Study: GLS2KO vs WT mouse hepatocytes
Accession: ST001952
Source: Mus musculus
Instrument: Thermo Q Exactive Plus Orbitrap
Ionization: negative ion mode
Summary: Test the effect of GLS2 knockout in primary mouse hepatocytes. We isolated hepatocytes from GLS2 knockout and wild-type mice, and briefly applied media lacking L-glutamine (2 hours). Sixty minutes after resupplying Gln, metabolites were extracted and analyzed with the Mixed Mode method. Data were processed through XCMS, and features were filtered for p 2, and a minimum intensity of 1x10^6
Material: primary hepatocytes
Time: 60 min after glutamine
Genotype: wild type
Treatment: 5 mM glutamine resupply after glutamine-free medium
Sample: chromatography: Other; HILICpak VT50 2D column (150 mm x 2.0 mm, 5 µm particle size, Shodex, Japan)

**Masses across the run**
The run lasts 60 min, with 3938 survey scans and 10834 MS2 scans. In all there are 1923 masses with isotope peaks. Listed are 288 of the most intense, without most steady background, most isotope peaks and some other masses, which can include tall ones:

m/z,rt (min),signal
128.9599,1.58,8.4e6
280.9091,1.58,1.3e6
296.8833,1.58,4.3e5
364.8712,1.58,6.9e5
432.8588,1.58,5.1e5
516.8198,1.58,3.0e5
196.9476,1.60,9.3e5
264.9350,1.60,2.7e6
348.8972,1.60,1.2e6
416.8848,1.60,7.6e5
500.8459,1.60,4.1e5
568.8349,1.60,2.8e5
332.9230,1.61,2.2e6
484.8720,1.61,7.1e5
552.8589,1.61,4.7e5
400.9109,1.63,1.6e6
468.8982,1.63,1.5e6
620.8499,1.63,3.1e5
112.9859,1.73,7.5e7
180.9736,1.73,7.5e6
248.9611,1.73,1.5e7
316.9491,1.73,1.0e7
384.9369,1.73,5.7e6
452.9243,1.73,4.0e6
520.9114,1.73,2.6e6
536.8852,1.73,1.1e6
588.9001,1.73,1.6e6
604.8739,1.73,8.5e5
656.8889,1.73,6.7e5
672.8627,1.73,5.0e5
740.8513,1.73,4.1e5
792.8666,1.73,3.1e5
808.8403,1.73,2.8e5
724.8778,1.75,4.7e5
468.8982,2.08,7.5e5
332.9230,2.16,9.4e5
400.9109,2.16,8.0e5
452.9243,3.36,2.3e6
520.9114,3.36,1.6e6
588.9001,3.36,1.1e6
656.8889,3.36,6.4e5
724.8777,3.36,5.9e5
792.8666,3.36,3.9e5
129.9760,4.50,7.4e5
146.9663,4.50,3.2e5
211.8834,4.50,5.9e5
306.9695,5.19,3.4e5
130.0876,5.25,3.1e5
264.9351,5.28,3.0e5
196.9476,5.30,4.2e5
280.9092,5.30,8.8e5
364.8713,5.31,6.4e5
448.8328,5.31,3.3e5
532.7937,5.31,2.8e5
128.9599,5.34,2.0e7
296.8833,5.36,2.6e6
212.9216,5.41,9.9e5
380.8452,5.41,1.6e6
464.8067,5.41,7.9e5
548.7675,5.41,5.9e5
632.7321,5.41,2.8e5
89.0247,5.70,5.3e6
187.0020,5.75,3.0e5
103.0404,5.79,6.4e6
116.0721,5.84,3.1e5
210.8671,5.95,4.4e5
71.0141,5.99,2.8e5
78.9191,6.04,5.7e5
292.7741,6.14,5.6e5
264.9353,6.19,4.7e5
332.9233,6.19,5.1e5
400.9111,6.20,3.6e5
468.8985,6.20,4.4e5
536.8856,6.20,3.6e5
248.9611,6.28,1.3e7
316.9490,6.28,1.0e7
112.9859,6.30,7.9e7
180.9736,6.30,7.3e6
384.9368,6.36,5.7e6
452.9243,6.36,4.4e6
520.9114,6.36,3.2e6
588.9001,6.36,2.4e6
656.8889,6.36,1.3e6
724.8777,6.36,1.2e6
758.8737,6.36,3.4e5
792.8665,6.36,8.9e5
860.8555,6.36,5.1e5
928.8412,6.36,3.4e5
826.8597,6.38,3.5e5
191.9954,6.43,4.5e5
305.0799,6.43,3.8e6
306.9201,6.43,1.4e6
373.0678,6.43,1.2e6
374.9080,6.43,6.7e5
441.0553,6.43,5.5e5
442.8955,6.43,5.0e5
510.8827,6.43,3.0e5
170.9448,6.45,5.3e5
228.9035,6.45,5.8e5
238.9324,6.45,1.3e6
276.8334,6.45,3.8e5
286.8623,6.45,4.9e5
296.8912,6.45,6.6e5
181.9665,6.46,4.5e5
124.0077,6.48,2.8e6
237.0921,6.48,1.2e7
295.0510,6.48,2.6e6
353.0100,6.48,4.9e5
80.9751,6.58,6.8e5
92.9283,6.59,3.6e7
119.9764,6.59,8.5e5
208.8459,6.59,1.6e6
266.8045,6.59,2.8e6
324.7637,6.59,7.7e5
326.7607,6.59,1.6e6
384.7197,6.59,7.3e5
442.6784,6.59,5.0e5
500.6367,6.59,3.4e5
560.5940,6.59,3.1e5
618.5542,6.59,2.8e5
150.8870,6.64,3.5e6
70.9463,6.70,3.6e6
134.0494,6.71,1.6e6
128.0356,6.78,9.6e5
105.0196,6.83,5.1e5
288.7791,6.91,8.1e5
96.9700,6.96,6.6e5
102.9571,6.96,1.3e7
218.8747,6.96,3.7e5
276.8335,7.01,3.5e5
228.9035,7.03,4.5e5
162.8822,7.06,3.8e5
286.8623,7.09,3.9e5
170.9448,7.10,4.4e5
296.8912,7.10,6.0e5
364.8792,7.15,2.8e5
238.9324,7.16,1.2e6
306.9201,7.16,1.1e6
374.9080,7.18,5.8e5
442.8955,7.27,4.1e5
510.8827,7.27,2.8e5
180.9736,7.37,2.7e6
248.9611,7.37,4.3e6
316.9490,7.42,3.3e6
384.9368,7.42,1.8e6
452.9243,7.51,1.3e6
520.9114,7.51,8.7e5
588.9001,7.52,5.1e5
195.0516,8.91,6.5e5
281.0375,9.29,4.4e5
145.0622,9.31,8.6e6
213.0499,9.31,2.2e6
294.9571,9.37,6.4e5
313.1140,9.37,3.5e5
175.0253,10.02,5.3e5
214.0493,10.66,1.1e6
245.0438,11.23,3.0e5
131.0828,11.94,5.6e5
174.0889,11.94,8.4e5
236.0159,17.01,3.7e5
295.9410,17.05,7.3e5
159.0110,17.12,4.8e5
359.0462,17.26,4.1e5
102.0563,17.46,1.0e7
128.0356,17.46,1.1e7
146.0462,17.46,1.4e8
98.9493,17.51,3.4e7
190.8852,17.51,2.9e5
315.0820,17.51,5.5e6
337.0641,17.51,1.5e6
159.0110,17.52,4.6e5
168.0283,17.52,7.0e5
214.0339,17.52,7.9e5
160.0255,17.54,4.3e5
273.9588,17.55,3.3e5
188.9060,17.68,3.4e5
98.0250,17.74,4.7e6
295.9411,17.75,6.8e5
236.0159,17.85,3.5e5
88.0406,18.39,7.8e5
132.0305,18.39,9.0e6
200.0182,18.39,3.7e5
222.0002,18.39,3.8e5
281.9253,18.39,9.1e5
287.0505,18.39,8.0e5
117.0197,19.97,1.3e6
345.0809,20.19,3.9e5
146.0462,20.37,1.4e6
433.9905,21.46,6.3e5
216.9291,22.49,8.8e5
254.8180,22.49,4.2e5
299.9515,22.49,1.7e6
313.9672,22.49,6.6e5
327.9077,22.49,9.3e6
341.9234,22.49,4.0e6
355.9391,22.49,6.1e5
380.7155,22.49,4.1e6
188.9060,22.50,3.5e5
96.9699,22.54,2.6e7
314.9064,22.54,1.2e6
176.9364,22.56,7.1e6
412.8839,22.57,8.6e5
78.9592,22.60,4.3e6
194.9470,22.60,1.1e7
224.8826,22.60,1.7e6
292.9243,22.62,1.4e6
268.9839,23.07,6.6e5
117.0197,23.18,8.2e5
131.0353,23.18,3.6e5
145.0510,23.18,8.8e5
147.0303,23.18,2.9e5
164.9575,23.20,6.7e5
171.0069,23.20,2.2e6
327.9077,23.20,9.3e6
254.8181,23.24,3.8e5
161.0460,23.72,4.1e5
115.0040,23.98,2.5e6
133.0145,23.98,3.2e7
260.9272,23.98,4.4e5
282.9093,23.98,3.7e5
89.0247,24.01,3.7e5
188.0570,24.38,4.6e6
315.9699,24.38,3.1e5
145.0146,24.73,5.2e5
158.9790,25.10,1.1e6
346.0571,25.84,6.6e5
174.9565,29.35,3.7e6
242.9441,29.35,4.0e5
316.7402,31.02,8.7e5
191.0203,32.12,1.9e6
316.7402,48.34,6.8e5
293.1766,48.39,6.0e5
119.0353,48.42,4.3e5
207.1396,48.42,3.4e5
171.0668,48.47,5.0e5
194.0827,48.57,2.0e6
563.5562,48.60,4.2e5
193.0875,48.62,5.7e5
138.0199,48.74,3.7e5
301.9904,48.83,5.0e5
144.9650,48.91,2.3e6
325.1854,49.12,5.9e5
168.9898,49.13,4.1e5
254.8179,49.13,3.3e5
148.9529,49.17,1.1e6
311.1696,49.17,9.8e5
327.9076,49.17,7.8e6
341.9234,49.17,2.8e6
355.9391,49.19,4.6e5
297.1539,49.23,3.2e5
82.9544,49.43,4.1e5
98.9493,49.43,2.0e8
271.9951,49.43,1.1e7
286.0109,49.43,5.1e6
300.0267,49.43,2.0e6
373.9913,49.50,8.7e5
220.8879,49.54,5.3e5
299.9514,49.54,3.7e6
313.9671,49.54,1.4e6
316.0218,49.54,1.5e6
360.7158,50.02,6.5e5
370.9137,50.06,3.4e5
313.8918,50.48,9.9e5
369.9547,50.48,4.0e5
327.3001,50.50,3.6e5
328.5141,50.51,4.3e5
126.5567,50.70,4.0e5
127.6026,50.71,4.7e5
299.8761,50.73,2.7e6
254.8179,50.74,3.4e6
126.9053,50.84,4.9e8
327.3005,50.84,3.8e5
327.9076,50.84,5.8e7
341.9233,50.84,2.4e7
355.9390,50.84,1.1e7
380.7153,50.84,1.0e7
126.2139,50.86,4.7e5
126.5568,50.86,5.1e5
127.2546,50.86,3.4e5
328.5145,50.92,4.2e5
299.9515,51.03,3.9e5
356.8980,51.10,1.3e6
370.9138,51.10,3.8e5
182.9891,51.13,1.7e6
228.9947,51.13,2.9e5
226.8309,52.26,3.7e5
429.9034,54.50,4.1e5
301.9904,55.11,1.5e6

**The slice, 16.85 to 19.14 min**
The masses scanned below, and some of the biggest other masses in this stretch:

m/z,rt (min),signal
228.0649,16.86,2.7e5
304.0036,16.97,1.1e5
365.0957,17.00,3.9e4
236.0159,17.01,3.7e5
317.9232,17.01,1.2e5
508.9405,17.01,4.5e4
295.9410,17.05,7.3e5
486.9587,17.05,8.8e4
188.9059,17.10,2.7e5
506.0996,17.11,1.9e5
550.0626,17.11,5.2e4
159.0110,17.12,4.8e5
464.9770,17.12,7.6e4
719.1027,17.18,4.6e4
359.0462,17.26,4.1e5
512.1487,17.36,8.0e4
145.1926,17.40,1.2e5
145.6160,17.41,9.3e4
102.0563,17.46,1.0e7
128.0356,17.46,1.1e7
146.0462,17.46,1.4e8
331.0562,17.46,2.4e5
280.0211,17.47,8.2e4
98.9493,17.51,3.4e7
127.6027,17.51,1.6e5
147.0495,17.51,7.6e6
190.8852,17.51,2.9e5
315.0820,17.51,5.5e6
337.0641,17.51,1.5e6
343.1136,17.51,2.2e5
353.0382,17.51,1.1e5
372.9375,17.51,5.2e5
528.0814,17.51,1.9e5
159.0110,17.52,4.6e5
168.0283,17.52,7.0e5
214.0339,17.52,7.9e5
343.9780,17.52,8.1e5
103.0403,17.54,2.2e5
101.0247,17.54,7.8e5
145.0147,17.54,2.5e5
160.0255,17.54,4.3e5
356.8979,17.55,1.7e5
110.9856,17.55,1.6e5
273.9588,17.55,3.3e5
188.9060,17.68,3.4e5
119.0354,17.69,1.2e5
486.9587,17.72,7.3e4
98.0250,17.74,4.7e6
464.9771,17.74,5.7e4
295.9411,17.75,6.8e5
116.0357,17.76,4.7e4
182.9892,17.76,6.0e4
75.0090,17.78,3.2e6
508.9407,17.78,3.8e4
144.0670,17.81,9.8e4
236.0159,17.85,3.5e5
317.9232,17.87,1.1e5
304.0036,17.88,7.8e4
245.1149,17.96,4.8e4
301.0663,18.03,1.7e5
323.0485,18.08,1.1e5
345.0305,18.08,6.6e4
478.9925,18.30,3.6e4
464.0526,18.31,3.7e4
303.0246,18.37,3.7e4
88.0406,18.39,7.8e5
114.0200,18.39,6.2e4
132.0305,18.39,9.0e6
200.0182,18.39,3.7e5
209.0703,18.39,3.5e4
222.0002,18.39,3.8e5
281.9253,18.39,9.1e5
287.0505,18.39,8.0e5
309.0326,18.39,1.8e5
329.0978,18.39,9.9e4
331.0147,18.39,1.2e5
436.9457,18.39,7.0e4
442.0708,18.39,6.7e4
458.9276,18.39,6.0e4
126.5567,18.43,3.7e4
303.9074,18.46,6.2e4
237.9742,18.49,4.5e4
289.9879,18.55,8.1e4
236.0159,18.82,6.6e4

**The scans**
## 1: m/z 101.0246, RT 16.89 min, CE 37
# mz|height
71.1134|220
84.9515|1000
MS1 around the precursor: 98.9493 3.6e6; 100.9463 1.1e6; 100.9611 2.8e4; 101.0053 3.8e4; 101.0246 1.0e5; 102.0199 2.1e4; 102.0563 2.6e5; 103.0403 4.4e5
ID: Tentative composition C4H5O3-. Another ion of the same compound would help confirm this. The spectrum may be mixed.

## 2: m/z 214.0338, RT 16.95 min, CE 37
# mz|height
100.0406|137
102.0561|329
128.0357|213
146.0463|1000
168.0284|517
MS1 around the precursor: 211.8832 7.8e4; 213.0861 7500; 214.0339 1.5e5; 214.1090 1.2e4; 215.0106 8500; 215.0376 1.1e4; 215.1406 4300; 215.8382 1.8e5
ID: The ion is C6H9NNaO6-. Another ion of the same compound would help confirm this. Estimated probability 0.98.
Assigned peaks: m/z 100.0406 C4H6NO2-; m/z 102.0561 C4H8NO2-; m/z 128.0357 C5H6NO3-; m/z 146.0463 C5H8NO4-; m/z 168.0284 C5H7NNaO4-

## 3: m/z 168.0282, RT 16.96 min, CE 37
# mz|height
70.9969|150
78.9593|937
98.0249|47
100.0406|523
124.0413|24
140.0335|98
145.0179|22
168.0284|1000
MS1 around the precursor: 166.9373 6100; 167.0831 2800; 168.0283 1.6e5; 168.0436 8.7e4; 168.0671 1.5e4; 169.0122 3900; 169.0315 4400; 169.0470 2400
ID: Comes out with scan 2, which has this ion among its fragments, so it may be a piece broken off in the ion source. Going by this scan only: The ion is C5H7NNaO4-. Another ion of the same compound would help confirm this.

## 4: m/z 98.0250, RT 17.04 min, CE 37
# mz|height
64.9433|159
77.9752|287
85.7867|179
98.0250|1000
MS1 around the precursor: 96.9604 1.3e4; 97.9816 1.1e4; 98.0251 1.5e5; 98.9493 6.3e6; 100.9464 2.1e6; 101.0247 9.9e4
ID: Tentative composition C4H4NO2-. May be an in-source fragment.

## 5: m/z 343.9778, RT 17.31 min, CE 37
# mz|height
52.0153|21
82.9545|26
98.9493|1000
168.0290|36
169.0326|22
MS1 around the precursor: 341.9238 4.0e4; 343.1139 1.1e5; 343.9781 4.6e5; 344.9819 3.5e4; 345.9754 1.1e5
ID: Reads as inorganic or metal-containing ion. Estimated probability 0.65.

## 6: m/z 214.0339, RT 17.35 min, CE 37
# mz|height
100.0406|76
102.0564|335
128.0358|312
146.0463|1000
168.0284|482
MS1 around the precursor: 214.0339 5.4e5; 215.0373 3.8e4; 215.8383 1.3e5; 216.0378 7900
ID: The ion is C6H9NNaO6-. Another ion of the same compound would help confirm this. Estimated probability 0.98.
Assigned peaks: m/z 100.0406 C4H6NO2-; m/z 102.0564 C4H8NO2-; m/z 128.0358 C5H6NO3-; m/z 146.0463 C5H8NO4-; m/z 168.0284 C5H7NNaO4-

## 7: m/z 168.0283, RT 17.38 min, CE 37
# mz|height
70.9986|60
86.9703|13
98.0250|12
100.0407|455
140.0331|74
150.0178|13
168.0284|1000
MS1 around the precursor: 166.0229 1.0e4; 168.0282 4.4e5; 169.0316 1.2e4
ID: This mass peaks at the same time as that of scan 2, whose fragments include this mass, so it may be a piece formed before the scan. From this scan alone: [M+Na-2H]- of C5H9NO4, probably glutamic acid, NC(CCC(=O)O)C(=O)O. Another ion of the same compound would help confirm this. Estimated probability 0.74.
Assigned peaks: m/z 100.0407 C4H6NO2-; m/z 140.0331 C4H7NNaO3-; m/z 168.0284 C5H7NNaO4- precursor

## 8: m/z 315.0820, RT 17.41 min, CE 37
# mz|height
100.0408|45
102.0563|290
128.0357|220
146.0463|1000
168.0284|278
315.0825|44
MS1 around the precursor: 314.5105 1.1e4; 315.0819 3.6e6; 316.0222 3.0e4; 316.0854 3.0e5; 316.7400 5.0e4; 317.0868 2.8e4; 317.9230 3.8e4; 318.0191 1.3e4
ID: Elutes with scan 7, and the two masses fit one molecule, C5H9NO4, as [M+Na-2H]- there and [2M+Na-2H]- here. Without that clue: No formula scored well. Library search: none.

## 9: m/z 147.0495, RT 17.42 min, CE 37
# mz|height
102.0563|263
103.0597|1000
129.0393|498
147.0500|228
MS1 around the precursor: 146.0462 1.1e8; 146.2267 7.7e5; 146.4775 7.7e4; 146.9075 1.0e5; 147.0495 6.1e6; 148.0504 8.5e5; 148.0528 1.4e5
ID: The ion is C5H8NO4-. What was isolated is the M+1 isotope of that ion.

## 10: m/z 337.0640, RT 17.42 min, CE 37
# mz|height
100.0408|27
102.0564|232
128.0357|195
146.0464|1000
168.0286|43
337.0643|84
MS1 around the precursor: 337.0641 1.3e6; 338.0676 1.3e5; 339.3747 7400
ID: Ranked ion formulas (unconfirmed): C9H13N4O10-, score 0.29. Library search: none.

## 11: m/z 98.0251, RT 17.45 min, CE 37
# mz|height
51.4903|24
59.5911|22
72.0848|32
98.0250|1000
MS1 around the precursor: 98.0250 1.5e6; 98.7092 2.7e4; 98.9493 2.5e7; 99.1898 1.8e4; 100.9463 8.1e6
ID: Tentative composition C4H4NO2-. May be an in-source fragment.

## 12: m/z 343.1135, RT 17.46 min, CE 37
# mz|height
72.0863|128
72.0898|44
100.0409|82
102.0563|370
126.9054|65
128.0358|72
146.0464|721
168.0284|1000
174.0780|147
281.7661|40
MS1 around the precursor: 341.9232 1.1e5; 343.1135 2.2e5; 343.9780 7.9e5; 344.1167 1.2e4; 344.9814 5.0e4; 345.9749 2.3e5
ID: No formula scored well. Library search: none.

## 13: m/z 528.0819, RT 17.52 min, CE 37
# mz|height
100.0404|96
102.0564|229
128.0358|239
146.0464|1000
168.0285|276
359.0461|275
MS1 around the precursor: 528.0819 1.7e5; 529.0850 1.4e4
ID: No formula scored well. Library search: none.

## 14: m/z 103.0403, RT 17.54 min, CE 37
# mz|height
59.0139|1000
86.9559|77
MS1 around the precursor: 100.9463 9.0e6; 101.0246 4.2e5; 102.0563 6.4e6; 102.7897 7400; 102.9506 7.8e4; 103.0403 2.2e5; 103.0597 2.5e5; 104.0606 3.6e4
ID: The ion is C4H7O3-. This scan alone may not settle the call. Estimated probability 0.98. The spectrum may be mixed.
Assigned peaks: m/z 59.0139 C2H3O2-

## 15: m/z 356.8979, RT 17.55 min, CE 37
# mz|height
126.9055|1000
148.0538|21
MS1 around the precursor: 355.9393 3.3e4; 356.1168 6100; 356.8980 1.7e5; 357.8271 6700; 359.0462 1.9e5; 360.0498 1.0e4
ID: Reads as inorganic or metal-containing ion. Estimated probability 0.65.

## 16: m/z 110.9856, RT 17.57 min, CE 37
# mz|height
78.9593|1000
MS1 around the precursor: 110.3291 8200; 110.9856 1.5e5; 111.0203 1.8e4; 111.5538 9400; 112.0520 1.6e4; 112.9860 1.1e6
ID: CH4O4P-; most likely CH5O4P as [M-H]-. No structure assigned. This scan alone may not settle the call. Estimated probability 0.87.
Candidates for CH5O4P [M-H]-, with the chance of each: Methyl dihydrogen phosphate, COP(=O)(O)O: 0.26; (Hydroxymethyl)phosphonic acid, O=P(O)(O)CO: 0.07; other: 0.67
Assigned peaks: m/z 78.9593 O3P-

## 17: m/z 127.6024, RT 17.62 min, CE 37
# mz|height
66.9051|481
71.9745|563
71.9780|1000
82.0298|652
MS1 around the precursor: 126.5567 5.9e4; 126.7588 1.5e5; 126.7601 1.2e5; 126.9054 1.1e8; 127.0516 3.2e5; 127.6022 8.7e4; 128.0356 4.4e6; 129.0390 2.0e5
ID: Reads as inorganic or metal-containing ion. Estimated probability 0.65. The spectrum may be mixed.

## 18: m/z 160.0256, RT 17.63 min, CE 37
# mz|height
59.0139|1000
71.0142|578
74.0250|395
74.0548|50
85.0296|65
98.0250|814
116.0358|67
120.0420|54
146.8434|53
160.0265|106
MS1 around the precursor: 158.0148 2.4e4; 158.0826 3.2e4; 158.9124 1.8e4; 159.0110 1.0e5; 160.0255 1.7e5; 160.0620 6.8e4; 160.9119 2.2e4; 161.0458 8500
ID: C5H6NO5-; most likely C5H7NO5 as [M-H]-. No structure assigned. Estimated probability 0.97.
Candidates for C5H7NO5 [M-H]-, with the chance of each: 2-nitrosopentanedioic acid, O=NC(CCC(=O)O)C(=O)O: 0.21; other: 0.79
Assigned peaks: m/z 59.0139 C2H3O2-; m/z 71.0142 C3H3O2-; m/z 74.0250 C2H4NO2-; m/z 85.0296 C4H5O2-; m/z 98.0250 C4H4NO2-; m/z 116.0358 C4H6NO3-; m/z 160.0265 C5H6NO5- precursor

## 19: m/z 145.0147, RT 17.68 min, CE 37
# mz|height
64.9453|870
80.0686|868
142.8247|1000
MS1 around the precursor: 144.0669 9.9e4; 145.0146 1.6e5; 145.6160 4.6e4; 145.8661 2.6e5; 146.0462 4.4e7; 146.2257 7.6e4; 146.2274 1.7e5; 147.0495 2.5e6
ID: The ion is C5H5O5-. Some main peaks are unassigned, so the spectrum may be mixed.

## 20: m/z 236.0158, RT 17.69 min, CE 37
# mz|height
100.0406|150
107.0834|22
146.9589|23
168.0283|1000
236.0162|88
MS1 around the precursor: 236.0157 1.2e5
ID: Probably not a sample metabolite as such: salt cluster ion, C6H8NO6Na2-. This scan alone may not settle the call. Estimated probability 0.93.

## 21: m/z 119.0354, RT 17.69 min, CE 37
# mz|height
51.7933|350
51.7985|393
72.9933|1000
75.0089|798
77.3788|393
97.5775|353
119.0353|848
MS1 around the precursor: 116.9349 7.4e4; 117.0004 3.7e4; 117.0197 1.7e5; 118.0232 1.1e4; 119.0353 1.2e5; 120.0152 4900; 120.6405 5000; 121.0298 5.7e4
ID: The ion is C4H7O4-. Estimated probability 1.00.
Assigned peaks: m/z 72.9933 C2HO3-; m/z 75.0089 C2H3O3-; m/z 119.0353 C4H7O4- precursor

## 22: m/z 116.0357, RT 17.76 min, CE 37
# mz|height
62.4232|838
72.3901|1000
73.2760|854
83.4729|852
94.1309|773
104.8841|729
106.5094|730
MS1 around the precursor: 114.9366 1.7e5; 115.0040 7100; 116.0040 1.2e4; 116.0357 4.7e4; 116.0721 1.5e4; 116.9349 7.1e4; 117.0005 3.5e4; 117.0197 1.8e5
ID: Tentative composition C4H6NO3-. This scan alone may not settle the call. Some main peaks are unassigned, so the spectrum may be mixed.

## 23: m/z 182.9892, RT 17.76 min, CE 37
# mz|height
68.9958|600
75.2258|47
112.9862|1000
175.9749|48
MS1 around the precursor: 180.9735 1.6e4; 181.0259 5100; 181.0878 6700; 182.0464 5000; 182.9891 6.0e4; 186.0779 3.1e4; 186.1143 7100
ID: The ion is C3HF6O2-. Estimated probability 0.99.
Assigned peaks: m/z 68.9958 CF3-; m/z 112.9862 C2F3O2-

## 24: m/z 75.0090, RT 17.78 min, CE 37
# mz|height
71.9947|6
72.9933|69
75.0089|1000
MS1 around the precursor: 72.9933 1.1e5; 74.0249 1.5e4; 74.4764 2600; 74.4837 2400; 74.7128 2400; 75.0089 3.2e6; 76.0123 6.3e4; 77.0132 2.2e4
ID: Tentative composition C2H3O3-. May be an in-source fragment.

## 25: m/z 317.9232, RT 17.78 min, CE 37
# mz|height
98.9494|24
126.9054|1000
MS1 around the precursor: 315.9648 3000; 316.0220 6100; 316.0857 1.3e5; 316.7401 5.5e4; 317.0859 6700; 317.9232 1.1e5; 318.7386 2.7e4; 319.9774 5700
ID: Reads as inorganic or metal-containing ion. Estimated probability 0.65.

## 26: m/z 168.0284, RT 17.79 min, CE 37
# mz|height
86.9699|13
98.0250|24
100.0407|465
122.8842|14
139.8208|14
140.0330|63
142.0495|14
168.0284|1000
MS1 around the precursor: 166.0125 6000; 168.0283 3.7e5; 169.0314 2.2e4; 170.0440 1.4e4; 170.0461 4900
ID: This mass peaks at the same time as that of scan 2, which has this ion among its fragments, so it may be a piece formed before the scan. From this scan alone: [M+Na-2H]- of C5H9NO4, probably glutamic acid, NC(CCC(=O)O)C(=O)O. Another ion of the same compound would help confirm this. Estimated probability 0.74.
Assigned peaks: m/z 98.0250 C4H4NO2-; m/z 100.0407 C4H6NO2-; m/z 140.0330 C4H7NNaO3-; m/z 168.0284 C5H7NNaO4- precursor

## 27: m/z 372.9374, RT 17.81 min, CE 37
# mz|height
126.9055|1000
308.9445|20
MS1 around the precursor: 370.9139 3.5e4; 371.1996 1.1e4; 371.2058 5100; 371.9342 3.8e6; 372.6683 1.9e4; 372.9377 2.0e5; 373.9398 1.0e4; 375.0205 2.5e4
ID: Reads as inorganic or metal-containing ion. Estimated probability 0.65.

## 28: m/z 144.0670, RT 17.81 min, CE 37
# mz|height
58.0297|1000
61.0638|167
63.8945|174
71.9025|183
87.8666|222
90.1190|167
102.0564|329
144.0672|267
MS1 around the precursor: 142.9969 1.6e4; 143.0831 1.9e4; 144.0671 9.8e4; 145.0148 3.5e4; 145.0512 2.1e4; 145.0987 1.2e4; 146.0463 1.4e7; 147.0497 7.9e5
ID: C6H10NO3-; most likely C6H11NO3 as [M-H]-. No structure assigned. Estimated probability 0.96. Class: Carboxylic acids and derivatives.
Candidates for C6H11NO3 [M-H]-, with the chance of each: 4-acetamidobutanoate, CC(=O)NCCCC(=O)O: 0.11; 3-acetamidobutanoic acid, CC(=O)NC(C)CC(=O)O: 0.11; other: 0.78
Assigned peaks: m/z 58.0297 C2H4NO-; m/z 102.0564 C4H8NO2-; m/z 144.0672 C6H10NO3- precursor

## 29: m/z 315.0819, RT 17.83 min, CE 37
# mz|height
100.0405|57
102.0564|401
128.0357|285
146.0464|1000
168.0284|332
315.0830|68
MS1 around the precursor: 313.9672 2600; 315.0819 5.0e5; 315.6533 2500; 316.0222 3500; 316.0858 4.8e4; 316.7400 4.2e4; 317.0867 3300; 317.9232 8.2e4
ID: This mass peaks at the same time as that of scan 7, and together they fit one molecule, C5H9NO4, as [M+Na-2H]- there and [2M+Na-2H]- here. Without that clue: No formula scored well. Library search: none.

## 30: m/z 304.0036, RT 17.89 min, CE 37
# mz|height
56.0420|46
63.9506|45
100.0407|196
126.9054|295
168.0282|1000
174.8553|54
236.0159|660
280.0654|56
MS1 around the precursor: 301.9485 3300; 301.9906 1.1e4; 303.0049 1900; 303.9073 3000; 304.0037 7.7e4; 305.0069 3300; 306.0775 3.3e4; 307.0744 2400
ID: Probably not a sample metabolite as such: salt cluster ion, C7H9NO8Na3-. Estimated probability 0.97.

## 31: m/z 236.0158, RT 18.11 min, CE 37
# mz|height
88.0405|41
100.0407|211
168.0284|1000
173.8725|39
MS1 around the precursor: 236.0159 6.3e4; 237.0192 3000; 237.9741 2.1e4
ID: Probably not a sample metabolite as such: salt cluster ion, C6H8NO6Na2-. This scan alone may not settle the call. Estimated probability 0.95.

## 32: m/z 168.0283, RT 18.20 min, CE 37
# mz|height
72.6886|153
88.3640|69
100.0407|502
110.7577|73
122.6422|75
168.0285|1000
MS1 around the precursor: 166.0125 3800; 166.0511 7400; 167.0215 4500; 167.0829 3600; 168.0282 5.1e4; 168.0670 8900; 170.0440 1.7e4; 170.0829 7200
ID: This mass peaks at the same time as that of scan 2, whose fragments include this mass, so it may be a piece broken off in the ion source. Going by this scan only: The ion is C5H7NNaO4-. Estimated probability 0.98. Class: Carboxylic acids and derivatives. Another ion of the same compound would help confirm this.
Assigned peaks: m/z 100.0407 C4H6NO2-; m/z 168.0285 C5H7NNaO4- precursor

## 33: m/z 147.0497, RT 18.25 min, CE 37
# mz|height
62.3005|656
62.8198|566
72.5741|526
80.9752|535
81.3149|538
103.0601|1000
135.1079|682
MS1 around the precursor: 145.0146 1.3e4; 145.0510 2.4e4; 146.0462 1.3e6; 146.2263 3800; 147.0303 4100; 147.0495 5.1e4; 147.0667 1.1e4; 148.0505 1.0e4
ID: The ion is C5H8NO4-. What was isolated is the M+1 isotope of that ion.

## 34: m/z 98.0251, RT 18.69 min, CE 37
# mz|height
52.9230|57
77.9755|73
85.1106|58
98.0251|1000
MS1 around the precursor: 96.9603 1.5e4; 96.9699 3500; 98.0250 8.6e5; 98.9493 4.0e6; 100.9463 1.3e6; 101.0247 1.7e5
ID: The ion is C4H4NO2-.

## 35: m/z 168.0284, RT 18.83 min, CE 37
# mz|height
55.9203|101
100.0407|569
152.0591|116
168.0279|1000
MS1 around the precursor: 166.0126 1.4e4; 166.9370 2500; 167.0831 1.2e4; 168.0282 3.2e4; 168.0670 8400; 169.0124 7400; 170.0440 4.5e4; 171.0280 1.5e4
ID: This mass peaks at the same time as that of scan 2, which has this ion among its fragments, so it may be a piece formed before the scan. Without that clue: The ion is C5H7NNaO4-. Estimated probability 0.98. Class: Carboxylic acids and derivatives. Another ion of the same compound would help confirm this.
Assigned peaks: m/z 100.0407 C4H6NO2-; m/z 168.0279 C5H7NNaO4- precursor

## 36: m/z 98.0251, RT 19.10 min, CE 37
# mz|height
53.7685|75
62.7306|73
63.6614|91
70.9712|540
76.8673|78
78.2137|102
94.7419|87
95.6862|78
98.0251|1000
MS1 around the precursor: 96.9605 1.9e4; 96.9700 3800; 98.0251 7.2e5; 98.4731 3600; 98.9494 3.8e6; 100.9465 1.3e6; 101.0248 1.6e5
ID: The ion is C4H4NO2-. This scan alone may not settle the call.

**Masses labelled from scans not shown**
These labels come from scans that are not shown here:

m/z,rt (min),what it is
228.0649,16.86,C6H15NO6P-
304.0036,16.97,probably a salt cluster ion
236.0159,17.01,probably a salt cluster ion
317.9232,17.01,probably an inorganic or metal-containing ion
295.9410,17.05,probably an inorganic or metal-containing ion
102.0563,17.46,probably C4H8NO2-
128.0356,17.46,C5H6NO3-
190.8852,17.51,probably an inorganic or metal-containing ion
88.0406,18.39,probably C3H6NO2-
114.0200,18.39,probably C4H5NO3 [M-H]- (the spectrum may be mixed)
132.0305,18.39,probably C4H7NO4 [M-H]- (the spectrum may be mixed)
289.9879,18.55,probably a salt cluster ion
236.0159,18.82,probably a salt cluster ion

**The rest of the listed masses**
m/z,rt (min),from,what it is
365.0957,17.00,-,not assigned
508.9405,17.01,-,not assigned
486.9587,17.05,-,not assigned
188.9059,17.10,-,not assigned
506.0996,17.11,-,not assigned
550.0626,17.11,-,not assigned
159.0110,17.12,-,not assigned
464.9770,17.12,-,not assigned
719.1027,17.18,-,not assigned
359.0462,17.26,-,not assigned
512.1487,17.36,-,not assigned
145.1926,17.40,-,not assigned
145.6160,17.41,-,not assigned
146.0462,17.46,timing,probably [M-H]- of the molecule that gives 168.0283 (likely glutamic acid)
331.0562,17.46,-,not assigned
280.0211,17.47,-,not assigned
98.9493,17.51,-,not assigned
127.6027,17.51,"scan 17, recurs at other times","probably an inorganic or metal-containing ion (perhaps background, or a peak's tail)"
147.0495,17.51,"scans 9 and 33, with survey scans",probably an isotope peak of 146.0462
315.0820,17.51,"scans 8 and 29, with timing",probably [2M+Na-2H]- of the molecule that gives 168.0283 (likely glutamic acid)
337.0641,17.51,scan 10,not assigned
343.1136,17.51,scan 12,not assigned
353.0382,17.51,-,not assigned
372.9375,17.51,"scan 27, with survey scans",probably an isotope peak of 371.9342
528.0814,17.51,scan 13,not assigned
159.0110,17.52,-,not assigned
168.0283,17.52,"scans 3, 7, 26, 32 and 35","likely glutamic acid, C5H9NO4 [M+Na-2H]-"
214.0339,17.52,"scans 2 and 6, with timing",probably [M-H+HCOONa]- of the molecule that gives 168.0283 (likely glutamic acid)
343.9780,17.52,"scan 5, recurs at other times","probably an inorganic or metal-containing ion (perhaps background, or a peak's tail)"
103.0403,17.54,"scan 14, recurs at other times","probably C4H7O3- (the spectrum may be mixed) (perhaps background, or a peak's tail)"
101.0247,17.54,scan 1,tentatively C4H5O3- (the spectrum may be mixed)
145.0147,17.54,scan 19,probably C5H5O5- (the spectrum may be mixed)
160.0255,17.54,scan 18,probably C5H7NO5 [M-H]-
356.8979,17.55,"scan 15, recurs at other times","probably an inorganic or metal-containing ion (perhaps background, or a peak's tail)"
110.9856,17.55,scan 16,probably CH5O4P [M-H]-
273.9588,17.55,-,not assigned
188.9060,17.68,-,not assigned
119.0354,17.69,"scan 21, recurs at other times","C4H7O4- (perhaps background, or a peak's tail)"
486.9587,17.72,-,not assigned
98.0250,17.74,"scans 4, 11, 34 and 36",tentatively C4H4NO2-
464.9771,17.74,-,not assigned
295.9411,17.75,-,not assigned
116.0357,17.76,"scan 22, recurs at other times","tentatively C4H6NO3- (the spectrum may be mixed) (perhaps background, or a peak's tail)"
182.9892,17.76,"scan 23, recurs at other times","C3HF6O2- (perhaps background, or a peak's tail)"
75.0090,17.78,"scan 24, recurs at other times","tentatively C2H3O3- (perhaps background, or a peak's tail)"
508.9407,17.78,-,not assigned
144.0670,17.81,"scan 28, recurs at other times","probably C6H11NO3 [M-H]- (perhaps background, or a peak's tail)"
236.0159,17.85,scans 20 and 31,probably a salt cluster ion
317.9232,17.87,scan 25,probably an inorganic or metal-containing ion
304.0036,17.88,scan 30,probably a salt cluster ion
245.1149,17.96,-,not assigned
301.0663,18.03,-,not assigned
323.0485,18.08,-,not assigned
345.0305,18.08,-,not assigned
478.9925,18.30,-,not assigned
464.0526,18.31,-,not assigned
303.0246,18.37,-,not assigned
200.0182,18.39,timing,probably [M-H+HCOONa]- of the molecule that gives 132.0305 (C4H7NO4)
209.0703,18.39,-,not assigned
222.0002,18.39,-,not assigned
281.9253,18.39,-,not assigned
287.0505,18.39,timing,probably [2M+Na-2H]- of the molecule that gives 132.0305 (C4H7NO4)
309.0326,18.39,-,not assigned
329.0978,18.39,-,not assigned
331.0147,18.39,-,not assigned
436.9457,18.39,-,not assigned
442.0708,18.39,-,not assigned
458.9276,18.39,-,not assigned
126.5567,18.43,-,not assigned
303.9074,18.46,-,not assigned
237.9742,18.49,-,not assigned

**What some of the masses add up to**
- At 17.52 min, 4 masses probably come from one molecule, likely glutamic acid (C5H9NO4): 168.0283 [M+Na-2H]-, 146.0462 [M-H]-, 214.0339 [M-H+HCOONa]- and 315.0820 [2M+Na-2H]-.
- At 18.39 min, 3 masses probably come from one molecule, C4H7NO4: 132.0305 [M-H]-, 200.0182 [M-H+HCOONa]- and 287.0505 [2M+Na-2H]-.